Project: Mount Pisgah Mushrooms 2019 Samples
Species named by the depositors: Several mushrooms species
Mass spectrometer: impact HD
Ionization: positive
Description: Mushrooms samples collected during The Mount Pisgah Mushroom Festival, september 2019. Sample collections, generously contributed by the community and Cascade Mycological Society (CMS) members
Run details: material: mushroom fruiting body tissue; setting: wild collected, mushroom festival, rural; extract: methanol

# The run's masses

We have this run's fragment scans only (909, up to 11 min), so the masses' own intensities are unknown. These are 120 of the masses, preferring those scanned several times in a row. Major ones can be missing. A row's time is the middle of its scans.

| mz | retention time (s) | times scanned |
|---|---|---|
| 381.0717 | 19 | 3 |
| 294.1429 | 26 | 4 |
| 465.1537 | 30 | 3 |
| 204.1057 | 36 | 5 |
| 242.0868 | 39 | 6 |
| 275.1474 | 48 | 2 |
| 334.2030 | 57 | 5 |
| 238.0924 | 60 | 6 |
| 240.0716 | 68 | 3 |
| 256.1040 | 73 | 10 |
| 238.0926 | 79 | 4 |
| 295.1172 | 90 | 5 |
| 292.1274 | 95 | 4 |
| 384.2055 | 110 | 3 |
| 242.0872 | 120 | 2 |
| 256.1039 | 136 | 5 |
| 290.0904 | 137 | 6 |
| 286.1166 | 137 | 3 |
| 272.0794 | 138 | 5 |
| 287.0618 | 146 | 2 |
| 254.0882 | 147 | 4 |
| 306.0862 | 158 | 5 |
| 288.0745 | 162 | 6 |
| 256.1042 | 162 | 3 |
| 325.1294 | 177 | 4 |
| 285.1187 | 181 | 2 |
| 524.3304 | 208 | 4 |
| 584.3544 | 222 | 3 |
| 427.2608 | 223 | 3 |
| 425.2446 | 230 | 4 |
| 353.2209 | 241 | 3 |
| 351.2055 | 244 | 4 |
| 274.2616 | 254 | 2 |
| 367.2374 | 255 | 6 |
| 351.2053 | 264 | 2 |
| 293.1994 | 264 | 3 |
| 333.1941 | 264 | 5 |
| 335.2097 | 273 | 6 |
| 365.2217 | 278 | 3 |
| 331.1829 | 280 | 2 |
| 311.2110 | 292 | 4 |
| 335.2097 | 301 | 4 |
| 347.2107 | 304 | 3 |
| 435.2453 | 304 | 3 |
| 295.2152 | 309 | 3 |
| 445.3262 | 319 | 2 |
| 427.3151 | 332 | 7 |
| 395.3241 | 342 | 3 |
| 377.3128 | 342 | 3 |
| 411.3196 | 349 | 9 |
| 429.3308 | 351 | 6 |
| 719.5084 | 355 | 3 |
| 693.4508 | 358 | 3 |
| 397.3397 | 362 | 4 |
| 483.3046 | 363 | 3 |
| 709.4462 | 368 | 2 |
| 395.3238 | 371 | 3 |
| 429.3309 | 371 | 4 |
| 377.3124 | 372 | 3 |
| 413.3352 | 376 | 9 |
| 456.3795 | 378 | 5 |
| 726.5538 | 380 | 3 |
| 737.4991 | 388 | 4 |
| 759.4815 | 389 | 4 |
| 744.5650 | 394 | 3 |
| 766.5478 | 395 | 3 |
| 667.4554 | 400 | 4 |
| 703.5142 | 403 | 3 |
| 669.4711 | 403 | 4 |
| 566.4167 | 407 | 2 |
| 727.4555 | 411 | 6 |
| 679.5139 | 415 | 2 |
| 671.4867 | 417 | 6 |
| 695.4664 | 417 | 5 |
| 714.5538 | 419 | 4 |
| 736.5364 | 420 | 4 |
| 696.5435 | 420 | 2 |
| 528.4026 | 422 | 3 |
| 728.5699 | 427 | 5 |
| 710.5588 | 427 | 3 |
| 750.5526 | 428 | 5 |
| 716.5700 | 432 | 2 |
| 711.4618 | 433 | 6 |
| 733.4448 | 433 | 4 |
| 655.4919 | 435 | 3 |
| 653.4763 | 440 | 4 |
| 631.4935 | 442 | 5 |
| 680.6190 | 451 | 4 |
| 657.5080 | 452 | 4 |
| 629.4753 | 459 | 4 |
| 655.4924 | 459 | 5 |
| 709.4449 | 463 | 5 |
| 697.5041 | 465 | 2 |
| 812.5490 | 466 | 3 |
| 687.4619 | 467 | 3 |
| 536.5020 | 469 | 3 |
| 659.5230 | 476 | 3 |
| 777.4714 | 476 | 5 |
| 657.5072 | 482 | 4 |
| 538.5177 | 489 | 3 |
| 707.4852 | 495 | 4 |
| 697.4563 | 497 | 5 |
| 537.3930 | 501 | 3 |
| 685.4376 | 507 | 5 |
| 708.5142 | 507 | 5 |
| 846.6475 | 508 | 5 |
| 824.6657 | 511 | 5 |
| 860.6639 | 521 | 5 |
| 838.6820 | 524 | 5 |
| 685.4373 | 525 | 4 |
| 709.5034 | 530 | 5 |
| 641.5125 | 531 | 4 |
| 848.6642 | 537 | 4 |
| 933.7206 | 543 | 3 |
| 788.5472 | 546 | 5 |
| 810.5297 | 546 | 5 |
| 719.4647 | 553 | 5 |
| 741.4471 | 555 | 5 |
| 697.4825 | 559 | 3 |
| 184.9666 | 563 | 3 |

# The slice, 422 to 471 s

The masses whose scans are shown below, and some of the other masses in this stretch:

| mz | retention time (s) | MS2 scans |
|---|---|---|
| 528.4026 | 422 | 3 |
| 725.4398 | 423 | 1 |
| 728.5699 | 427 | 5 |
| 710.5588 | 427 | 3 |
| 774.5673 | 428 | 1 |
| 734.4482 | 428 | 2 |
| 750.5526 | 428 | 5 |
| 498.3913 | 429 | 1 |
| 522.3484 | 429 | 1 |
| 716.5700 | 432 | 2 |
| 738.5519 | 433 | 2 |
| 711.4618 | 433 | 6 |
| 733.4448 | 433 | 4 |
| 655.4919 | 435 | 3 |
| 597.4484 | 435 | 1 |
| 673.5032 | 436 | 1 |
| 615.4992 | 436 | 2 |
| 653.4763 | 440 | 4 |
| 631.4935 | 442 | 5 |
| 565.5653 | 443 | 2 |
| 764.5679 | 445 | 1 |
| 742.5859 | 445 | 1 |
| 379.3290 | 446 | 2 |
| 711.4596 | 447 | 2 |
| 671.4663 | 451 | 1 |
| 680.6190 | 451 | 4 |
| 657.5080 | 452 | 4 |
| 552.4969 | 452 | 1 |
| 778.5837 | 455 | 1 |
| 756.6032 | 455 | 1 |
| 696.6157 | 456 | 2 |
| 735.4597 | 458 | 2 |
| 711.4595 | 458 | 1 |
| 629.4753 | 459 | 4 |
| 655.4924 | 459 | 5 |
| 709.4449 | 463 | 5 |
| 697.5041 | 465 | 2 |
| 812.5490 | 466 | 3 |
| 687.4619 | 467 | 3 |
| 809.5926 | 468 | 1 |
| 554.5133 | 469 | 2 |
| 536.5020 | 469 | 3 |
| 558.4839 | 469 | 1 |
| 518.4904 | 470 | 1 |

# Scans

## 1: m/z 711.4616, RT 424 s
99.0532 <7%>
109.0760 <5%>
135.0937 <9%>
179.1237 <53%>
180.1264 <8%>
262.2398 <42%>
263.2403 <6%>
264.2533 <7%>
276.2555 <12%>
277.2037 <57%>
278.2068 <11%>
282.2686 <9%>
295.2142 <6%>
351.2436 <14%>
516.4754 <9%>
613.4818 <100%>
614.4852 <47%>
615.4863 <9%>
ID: Precursor loses H3PO4 to 613.4818. Fragments with one fitting formula: 109.0760 C6H9N2+.

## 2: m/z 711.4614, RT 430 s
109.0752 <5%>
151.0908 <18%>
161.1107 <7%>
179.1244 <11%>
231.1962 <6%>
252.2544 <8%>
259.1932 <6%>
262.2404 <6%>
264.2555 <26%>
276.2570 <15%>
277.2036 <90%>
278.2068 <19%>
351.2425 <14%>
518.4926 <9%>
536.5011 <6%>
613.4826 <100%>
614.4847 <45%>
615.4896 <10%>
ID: Precursor loses H3PO4 to 613.4826. Fragments with one fitting formula: 109.0752 C6H9N2+.

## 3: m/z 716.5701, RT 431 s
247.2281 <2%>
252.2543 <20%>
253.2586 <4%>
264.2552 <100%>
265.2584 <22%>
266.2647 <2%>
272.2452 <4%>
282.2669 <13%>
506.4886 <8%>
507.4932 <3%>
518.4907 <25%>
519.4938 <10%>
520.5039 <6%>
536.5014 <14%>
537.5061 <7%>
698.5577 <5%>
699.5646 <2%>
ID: Tentative composition C40H78NO9+. This scan alone may not settle the call. Some main peaks are unassigned, so the spectrum may be mixed.

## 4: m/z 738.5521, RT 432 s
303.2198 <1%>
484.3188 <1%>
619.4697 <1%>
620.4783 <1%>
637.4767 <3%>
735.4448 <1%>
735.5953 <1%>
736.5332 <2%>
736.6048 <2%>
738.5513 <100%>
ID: Likely the lipid HexCer 34:1;O3 (C40H77NO9, [M+Na]+). This ion alone may not settle the call.
Fragment ions:
- 303.2198 C19H29NO2+•
- 738.5513 C40H77NNaO9+ precursor

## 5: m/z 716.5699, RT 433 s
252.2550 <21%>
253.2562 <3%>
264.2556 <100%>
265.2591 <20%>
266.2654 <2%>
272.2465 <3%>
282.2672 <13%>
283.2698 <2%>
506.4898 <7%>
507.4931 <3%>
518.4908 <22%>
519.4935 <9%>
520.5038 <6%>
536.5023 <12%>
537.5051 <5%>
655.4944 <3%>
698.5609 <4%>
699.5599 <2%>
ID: Appears at about the same time as scan 4, and the two masses fit one molecule, C40H77NO9, as [M+Na]+ there and [M+H]+ here. The ion is then C40H78NO9+.

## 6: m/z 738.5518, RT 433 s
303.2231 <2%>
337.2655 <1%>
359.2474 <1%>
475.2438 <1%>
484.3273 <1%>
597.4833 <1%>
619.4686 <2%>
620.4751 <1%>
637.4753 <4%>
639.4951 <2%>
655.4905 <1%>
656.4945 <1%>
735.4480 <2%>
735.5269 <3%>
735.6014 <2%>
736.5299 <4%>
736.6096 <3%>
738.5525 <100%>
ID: Tentative composition C40H77NNaO9+. This ion alone may not settle the call.

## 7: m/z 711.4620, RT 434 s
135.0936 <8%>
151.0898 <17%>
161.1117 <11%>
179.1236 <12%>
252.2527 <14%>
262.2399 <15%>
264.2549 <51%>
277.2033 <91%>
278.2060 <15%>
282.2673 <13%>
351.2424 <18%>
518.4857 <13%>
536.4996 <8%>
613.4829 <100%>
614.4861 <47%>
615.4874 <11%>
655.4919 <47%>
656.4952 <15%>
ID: Precursor loses H3PO4 to 613.4829.

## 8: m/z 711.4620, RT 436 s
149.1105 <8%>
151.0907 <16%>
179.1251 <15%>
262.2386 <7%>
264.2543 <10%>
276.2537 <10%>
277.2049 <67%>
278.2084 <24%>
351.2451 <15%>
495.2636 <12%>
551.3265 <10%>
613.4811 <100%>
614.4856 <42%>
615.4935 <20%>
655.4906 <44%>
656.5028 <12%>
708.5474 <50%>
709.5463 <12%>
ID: Precursor loses H3PO4 to 613.4811.

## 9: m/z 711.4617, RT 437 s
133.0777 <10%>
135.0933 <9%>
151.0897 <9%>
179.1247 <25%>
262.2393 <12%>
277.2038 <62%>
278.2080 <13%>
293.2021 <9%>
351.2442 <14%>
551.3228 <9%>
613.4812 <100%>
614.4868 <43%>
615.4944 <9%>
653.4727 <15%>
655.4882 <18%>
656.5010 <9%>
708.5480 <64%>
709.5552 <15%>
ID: Precursor loses H3PO4 to 613.4812.

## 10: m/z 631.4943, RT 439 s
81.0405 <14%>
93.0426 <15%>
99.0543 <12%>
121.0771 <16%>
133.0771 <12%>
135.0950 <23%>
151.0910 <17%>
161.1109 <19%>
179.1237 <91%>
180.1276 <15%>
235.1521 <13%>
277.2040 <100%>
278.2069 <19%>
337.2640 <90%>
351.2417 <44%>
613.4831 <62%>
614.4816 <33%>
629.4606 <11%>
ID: Precursor loses H2O to 613.4831.

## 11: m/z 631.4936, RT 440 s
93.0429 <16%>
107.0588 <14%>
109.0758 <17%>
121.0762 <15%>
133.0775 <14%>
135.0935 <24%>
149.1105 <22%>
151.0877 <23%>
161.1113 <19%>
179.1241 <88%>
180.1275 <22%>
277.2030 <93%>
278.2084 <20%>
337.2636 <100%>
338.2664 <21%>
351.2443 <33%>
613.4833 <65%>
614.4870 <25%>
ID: Precursor loses H2O to 613.4833. Fragments with one fitting formula: 121.0762 C7H9N2+, 109.0758 C6H9N2+.

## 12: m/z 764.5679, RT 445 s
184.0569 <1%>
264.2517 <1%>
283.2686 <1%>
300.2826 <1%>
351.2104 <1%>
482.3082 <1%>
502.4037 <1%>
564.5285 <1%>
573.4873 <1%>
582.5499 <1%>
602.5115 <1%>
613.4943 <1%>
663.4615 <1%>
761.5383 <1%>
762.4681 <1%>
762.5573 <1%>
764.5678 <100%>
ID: Tentative composition C42H79NNaO9+. This ion alone may not settle the call.

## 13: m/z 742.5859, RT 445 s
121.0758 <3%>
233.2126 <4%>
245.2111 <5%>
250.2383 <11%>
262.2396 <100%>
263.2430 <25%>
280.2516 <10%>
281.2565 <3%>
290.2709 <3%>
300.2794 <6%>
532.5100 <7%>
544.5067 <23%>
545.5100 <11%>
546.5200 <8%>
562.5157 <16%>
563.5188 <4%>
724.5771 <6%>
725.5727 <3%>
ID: Tentative composition C42H80NO9+.

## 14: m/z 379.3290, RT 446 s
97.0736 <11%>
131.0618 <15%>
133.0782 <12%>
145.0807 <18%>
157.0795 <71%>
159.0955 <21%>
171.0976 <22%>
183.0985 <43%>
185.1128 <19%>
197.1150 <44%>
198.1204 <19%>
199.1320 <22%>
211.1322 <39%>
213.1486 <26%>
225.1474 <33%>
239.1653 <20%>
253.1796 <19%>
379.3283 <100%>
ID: No confident match or formula.

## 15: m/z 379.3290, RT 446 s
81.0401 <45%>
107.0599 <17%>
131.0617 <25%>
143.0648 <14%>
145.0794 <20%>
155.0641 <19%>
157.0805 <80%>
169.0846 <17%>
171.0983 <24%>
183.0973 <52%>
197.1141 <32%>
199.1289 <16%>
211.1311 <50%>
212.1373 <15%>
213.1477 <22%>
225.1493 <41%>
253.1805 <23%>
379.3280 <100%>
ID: Fragments with one fitting formula: 107.0599 C6H7N2+.

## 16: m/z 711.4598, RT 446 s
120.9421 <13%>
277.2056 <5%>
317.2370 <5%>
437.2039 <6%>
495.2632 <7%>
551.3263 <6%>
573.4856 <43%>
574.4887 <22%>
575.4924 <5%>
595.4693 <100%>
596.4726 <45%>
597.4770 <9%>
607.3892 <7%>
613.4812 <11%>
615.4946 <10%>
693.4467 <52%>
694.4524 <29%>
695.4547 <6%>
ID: Precursor loses H2O to 693.4467, H3PO4 to 613.4812.

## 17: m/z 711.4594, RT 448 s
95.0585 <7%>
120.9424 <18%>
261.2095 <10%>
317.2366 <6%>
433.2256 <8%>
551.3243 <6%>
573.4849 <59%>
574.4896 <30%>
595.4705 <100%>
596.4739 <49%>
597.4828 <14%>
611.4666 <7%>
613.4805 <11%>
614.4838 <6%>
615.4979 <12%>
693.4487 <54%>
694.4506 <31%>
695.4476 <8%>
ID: Precursor loses H2O to 693.4487, H3PO4 to 613.4805.

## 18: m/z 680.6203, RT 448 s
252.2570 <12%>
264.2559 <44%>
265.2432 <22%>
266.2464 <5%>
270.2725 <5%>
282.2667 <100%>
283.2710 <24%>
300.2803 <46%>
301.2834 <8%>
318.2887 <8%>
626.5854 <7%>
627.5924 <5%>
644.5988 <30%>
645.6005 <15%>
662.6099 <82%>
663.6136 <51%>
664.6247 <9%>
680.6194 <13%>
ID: Tentative composition C42H82NO5+.

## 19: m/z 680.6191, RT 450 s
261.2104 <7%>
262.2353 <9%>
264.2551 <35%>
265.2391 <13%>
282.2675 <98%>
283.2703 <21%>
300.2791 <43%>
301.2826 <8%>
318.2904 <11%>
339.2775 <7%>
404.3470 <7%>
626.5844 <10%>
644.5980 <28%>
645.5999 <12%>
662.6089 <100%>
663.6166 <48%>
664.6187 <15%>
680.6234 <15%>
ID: Tentatively the lipid Cer 42:2;O4 (C42H81NO5, [M+H]+).

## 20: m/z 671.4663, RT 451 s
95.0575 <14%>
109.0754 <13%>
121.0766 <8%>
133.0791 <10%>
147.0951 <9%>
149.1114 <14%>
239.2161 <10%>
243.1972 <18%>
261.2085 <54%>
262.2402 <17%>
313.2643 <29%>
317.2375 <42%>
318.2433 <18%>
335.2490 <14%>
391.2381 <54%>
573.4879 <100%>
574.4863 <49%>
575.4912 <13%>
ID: Likely formula C37H67O8P ([M+H]+, ion C37H68O8P+).

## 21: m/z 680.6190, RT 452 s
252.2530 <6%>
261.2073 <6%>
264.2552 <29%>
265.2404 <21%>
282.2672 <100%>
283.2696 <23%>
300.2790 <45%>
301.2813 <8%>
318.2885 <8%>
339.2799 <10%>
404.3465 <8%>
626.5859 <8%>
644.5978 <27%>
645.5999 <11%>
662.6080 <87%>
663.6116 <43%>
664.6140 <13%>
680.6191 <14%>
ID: Tentative composition C42H82NO5+.

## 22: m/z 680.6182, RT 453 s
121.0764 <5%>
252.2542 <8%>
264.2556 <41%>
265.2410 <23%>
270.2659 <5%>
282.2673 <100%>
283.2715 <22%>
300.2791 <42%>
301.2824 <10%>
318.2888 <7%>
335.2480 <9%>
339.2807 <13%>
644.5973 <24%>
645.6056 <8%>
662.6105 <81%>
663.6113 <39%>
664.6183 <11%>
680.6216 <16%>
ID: Tentative composition C42H82NO5+.

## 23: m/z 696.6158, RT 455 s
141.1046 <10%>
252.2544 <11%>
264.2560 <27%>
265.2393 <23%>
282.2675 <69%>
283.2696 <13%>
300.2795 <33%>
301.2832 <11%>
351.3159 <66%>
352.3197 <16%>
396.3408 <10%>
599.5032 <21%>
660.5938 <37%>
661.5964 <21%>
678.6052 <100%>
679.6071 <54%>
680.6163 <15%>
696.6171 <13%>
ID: Precursor loses H2O to 678.6052, 2 H2O to 660.5938.

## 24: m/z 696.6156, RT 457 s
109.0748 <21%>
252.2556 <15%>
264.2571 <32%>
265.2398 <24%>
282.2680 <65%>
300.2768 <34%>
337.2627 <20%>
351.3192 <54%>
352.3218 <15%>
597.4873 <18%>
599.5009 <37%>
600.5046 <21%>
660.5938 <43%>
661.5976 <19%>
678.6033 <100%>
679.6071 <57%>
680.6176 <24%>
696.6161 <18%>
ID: Precursor loses H2O to 678.6033, 2 H2O to 660.5938.

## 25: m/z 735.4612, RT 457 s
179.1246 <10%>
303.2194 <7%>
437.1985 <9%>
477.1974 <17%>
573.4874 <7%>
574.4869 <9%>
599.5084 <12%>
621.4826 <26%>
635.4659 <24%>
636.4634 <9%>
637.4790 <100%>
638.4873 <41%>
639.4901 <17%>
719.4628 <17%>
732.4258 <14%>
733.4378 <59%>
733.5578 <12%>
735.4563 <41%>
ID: Tentatively the lipid PA 36:4;O (C39H69O9P, [M+Na]+).

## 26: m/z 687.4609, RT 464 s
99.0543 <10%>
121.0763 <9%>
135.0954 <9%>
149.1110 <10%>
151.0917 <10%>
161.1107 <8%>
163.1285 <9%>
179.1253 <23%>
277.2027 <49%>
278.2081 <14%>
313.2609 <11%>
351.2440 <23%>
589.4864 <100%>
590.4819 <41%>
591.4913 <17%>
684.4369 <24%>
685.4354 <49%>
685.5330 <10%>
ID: Composition C37H68O9P+; not identified further. This scan alone may not settle the call.

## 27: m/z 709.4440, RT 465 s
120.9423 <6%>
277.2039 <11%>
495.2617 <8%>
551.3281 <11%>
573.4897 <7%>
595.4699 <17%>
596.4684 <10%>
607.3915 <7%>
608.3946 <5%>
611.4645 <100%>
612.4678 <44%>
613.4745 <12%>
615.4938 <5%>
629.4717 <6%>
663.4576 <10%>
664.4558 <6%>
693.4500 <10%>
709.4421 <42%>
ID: Composition C37H67NaO9P+; not identified further. This ion alone may not settle the call.

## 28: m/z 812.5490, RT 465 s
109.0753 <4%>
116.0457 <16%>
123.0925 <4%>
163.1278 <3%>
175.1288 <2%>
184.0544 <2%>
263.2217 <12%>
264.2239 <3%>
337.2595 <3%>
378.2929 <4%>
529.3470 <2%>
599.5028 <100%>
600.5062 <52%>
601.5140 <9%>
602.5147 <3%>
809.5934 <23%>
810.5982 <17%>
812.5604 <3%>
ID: Tentative composition C44H79NO10P+.
Fragment ions:
- 263.2217 C14H31O4+
- 599.5028 C39H67O4+

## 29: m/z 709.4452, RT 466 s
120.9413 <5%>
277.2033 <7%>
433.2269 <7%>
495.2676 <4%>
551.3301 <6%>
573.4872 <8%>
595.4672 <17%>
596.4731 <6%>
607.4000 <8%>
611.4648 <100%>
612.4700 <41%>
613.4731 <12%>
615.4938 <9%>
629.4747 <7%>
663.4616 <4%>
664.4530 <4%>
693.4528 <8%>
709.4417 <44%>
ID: Tentatively the lipid PA 34:3;O (C37H67O9P, [M+Na]+). This ion alone may not settle the call.
Fragment ions:
- 495.2676 C21H45NaO9P+
- 551.3301 C25H53NaO9P+
- 573.4872 C35H66NaO4+
- 611.4648 C37H64NaO5+ (loss of H3PO4)
- 629.4747 C37H66NaO6+ (loss of HPO3)
- 709.4417 C37H67NaO9P+ precursor

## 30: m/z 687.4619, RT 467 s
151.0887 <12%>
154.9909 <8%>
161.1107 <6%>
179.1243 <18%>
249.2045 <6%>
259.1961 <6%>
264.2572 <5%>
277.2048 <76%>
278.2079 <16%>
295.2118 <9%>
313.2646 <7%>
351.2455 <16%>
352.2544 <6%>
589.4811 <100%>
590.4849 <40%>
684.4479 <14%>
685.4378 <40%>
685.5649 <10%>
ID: Appears at about the same time as scan 29, and together they fit one molecule, C37H67O9P, as [M+Na]+ there and [M+H]+ here. Likely the lipid PA 34:3;O (C37H67O9P, [M+H]+).

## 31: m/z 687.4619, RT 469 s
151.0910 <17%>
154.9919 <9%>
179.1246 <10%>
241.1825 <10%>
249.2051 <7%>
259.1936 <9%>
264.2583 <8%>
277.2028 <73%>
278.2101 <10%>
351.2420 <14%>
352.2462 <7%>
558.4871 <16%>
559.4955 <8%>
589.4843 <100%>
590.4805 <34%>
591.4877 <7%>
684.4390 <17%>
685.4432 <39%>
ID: Comes out with scan 29, and together they fit one molecule, C37H67O9P, as [M+Na]+ there and [M+H]+ here. Going by this scan only: Precursor loses H3PO4 to 589.4843.

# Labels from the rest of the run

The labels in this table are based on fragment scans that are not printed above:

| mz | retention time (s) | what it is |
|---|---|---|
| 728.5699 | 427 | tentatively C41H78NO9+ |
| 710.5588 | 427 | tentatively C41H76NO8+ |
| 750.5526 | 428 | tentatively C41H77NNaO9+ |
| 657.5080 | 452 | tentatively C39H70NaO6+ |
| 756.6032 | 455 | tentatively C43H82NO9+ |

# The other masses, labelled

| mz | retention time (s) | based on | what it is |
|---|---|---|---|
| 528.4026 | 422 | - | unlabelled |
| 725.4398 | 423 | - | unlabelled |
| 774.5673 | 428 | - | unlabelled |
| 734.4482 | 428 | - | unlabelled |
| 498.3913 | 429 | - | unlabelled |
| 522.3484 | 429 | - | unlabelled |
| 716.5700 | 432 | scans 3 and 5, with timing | probably [M+H]+ of the molecule that gives 738.5519 (likely HexCer 34:1;O3) |
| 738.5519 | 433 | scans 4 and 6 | likely HexCer 34:1;O3, C40H77NO9 [M+Na]+ |
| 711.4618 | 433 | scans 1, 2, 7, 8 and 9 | unlabelled |
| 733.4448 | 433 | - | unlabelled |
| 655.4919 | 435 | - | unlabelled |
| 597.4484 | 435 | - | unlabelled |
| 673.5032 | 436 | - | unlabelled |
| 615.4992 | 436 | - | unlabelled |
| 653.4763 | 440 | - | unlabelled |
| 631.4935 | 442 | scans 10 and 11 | unlabelled |
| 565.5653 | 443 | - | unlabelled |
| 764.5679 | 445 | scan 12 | tentatively C42H79NNaO9+ |
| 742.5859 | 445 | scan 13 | tentatively C42H80NO9+ |
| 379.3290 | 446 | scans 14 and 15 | unlabelled |
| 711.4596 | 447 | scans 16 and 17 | unlabelled |
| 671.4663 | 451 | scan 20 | probably C37H67O8P [M+H]+ |
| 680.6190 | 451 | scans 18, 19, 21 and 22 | tentatively Cer 42:2;O4, C42H81NO5 [M+H]+ |
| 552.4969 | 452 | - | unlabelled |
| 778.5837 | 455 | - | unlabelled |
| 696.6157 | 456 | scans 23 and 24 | unlabelled |
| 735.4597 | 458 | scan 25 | tentatively PA 36:4;O, C39H69O9P [M+Na]+ |
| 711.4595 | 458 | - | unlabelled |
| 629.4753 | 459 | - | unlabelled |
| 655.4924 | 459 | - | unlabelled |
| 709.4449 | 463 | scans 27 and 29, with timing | probably [M+Na]+ of the molecule that gives 687.4619 (likely PA 34:3;O) |
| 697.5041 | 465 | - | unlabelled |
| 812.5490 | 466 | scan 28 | tentatively C44H79NO10P+ |
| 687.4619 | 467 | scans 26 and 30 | likely PA 34:3;O, C37H67O9P [M+H]+ |
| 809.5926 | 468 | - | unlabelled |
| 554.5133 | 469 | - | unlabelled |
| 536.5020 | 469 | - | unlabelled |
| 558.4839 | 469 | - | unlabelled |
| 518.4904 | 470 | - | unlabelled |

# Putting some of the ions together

- At 433 s, 2 masses probably come from one molecule, likely HexCer 34:1;O3 (C40H77NO9): 738.5519 [M+Na]+ and 716.5700 [M+H]+.
- At 467 s, 2 masses probably come from one molecule, likely PA 34:3;O (C37H67O9P): 687.4619 [M+H]+ and 709.4449 [M+Na]+.